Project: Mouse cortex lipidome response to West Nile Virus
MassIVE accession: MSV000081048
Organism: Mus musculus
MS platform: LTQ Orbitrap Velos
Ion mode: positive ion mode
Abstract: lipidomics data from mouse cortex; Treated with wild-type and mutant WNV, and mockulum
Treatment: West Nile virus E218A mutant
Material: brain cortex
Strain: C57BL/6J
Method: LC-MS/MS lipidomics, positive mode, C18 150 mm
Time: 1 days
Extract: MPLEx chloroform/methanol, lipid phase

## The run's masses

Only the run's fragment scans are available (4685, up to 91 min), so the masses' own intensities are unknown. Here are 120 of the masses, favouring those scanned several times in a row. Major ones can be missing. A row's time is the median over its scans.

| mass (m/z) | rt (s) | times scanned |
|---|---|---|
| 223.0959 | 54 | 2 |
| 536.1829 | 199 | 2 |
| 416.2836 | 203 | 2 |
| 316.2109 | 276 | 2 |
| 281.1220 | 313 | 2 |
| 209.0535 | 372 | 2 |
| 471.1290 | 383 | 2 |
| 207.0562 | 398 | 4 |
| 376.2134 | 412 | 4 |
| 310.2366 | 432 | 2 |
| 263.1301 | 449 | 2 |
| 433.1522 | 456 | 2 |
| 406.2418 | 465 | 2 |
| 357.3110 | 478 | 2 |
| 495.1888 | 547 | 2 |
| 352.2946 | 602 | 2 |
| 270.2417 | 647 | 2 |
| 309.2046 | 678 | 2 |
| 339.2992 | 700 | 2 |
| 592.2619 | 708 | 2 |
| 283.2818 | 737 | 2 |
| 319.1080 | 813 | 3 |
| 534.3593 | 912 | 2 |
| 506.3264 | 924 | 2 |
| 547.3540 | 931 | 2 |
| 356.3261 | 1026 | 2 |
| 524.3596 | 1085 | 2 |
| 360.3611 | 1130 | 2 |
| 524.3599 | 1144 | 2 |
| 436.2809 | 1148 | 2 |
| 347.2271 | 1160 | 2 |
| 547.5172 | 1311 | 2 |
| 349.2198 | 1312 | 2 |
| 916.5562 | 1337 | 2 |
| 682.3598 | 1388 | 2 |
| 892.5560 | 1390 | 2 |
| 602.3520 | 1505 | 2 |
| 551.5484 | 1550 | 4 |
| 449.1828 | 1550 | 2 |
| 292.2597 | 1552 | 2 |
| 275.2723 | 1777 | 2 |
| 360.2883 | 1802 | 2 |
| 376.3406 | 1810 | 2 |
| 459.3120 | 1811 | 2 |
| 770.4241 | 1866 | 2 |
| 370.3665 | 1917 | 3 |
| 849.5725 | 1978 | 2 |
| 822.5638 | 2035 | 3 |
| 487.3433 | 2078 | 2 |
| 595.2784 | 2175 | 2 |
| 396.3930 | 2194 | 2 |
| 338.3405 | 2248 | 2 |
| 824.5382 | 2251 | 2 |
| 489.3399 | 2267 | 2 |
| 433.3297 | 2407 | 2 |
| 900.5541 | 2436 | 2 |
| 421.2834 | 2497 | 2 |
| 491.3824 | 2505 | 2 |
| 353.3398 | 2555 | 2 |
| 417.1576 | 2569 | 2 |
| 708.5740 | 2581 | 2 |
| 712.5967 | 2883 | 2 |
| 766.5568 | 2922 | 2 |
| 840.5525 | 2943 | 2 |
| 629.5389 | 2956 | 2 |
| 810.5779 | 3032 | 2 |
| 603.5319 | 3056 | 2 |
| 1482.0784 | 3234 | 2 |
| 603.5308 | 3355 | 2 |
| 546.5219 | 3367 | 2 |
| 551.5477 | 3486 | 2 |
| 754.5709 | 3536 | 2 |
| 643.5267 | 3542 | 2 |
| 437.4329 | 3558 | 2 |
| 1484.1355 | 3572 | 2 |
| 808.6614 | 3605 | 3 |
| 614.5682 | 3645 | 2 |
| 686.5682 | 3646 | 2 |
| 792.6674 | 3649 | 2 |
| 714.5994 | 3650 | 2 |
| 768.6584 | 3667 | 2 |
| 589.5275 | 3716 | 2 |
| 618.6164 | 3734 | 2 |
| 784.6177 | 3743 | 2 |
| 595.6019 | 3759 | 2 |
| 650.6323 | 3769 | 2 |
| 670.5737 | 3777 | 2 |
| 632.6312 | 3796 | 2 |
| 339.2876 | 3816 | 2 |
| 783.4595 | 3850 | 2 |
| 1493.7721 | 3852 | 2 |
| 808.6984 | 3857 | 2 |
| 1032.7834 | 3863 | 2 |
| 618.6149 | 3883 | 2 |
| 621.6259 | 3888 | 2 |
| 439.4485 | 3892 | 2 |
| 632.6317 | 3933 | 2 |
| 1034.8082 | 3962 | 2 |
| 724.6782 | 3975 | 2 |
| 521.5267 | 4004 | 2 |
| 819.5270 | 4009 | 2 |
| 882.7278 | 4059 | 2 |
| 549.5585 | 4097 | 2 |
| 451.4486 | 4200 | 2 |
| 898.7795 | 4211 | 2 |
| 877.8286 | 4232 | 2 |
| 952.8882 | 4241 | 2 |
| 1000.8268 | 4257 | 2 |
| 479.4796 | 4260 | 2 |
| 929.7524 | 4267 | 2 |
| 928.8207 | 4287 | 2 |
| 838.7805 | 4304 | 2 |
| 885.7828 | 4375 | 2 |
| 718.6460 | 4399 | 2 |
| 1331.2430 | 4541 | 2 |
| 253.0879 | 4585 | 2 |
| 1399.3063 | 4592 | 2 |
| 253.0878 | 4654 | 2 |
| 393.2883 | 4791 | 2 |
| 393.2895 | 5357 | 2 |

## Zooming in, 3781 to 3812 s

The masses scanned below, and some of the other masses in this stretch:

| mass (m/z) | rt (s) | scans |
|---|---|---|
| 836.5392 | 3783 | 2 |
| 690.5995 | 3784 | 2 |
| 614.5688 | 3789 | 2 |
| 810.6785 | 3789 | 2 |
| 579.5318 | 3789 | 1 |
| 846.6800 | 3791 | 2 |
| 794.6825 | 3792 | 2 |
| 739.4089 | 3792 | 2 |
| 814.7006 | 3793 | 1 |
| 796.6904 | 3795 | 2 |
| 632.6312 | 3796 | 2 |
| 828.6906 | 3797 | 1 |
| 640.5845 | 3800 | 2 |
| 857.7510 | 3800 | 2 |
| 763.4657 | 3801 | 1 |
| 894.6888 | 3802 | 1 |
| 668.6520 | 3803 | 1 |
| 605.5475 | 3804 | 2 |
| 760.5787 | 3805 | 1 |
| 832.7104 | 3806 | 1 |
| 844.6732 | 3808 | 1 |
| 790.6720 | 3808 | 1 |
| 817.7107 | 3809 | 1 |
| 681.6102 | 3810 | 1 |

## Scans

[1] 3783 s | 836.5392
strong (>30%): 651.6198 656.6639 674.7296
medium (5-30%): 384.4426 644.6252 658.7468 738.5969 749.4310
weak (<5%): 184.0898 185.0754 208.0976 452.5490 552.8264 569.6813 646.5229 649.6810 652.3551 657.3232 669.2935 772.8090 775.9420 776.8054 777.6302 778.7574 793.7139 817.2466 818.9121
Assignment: Best ion formula, uncertain: C46H79NO10P+. A better scan would help confirm this.

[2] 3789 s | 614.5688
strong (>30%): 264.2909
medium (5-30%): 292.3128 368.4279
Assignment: Best ion formula, uncertain: C37H76NO5+. Much of the strong signal is not assigned to this ion.

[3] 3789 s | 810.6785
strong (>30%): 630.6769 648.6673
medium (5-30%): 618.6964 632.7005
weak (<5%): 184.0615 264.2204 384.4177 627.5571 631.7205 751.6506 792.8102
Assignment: The ion is C48H92NO8+. A better scan would help confirm this.

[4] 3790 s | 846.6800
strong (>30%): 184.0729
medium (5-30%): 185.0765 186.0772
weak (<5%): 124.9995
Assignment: A weak lead: PC 40:1, C48H94NO8P, [M+H]+. The selected precursor is its M+2 isotope peak.

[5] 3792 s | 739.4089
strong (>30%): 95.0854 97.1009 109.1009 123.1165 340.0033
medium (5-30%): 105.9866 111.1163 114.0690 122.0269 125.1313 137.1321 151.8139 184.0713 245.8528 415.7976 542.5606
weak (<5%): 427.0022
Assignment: By mass alone: 137.1321 C10H17+, 123.1165 C9H15+, 111.1163 C8H15+, 109.1009 C8H13+, 97.1009 C7H13+, 95.0854 C7H11+.

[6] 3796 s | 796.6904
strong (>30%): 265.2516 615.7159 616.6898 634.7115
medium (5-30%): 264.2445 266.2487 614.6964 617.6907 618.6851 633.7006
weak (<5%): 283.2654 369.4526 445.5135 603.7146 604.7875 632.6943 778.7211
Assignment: Best ion formula, uncertain: C48H92NO7+. The selected precursor is its M+2 isotope peak.

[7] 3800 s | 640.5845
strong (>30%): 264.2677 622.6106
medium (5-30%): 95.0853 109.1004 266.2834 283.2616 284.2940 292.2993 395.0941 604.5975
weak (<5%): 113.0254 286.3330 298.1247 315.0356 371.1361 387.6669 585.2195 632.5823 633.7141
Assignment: A weak lead: Cer 39:1;O4, C39H77NO5, [M+H]+.
Peak assignments: 95.0853 C7H11+ | 109.1004 C8H13+ | 264.2677 C18H34N+ | 266.2834 C18H36N+ | 283.2616 C18H35O2+ | 284.2940 C18H38NO+ | 292.2993 C20H38N+

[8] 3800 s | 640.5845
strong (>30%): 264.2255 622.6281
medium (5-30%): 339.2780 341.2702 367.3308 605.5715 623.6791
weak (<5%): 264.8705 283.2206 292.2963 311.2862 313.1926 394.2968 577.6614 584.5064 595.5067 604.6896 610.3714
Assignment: Best ion formula, uncertain: C39H78NO5+. A better scan would help confirm this. Much of the strong signal is not assigned to this ion.

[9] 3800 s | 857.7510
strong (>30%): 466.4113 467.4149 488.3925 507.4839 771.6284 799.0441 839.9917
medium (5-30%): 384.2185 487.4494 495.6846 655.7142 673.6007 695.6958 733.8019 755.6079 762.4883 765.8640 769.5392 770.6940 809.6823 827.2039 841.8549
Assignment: Best ion formula, uncertain: C50H101N2O8+. A better scan would help confirm this.

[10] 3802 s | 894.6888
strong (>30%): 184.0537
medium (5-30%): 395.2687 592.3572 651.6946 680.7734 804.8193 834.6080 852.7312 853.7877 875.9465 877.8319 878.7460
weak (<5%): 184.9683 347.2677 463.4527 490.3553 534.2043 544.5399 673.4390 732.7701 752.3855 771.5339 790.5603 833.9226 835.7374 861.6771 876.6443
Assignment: Best ion formula, uncertain: C52H97NO8P+. A better scan would help confirm this.

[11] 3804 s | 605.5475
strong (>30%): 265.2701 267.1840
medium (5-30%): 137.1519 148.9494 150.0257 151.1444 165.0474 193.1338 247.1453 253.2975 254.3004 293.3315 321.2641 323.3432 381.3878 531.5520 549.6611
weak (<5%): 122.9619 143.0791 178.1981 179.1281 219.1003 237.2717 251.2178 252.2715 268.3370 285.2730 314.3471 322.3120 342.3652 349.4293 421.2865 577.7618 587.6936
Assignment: The ion is C39H73O4+. A better scan would help confirm this.

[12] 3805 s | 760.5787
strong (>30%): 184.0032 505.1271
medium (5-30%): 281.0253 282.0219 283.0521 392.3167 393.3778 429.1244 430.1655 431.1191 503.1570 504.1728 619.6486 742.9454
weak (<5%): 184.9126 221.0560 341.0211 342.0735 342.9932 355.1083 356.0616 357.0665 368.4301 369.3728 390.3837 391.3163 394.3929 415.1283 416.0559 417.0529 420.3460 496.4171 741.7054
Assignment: Best ion formula, uncertain: C42H83NO8P+. A better scan would help confirm this.

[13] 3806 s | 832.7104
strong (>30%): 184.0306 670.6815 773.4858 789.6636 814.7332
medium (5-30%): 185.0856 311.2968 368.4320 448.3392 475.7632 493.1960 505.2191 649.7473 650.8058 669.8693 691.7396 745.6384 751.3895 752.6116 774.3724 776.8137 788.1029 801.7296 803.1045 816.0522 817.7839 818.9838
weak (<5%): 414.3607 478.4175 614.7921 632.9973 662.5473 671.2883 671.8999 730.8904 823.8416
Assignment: Best ion formula, uncertain: C48H96NO9+. The selected precursor is its M+2 isotope peak.

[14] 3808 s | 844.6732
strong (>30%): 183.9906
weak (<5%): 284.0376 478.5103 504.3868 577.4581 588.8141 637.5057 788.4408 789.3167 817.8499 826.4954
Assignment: Best ion formula, uncertain: C48H95NO8P+. A better scan would help confirm this.

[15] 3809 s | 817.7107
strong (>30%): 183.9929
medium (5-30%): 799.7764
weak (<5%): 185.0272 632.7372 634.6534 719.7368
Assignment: Best ion formula, uncertain: C47H98N2O6P+. A better scan would help confirm this.

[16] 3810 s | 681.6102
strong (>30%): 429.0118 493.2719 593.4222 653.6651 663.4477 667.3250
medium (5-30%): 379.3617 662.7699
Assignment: Best ion formula, uncertain: C41H81N2O5+. A better scan would help confirm this.

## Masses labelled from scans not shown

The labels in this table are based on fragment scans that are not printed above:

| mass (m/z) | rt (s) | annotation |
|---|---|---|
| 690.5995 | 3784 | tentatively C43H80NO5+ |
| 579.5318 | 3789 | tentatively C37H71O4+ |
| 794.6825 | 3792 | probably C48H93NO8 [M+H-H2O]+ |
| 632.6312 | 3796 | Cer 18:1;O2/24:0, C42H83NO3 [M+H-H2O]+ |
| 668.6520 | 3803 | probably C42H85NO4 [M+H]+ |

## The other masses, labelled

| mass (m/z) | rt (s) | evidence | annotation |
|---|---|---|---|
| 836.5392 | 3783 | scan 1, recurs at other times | tentatively C46H79NO10P+ (perhaps background, or a peak's tail) |
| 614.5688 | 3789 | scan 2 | tentatively C37H76NO5+ (the spectrum may be mixed) |
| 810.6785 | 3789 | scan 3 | probably C48H92NO8+ |
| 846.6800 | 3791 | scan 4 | perhaps an isotope peak of C48H95NO8P+ |
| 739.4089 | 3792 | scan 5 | unlabelled |
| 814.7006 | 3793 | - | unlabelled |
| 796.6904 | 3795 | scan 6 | perhaps an isotope peak of C48H92NO7+ |
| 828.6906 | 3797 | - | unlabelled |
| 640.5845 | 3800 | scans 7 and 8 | tentatively Cer 39:1;O4, C39H77NO5 [M+H]+ |
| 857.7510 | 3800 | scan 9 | tentatively C50H101N2O8+ |
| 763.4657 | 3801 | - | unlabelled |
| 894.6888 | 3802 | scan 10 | tentatively C52H97NO8P+ |
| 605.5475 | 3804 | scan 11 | probably C39H73O4+ |
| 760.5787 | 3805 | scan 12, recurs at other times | tentatively C42H83NO8P+ (perhaps background, or a peak's tail) |
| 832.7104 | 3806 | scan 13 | perhaps an isotope peak of C48H96NO9+ |
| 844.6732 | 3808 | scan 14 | tentatively C48H95NO8P+ |
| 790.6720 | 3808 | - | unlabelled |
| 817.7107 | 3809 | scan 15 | tentatively C47H98N2O6P+ |
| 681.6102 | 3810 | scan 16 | tentatively C41H81N2O5+ |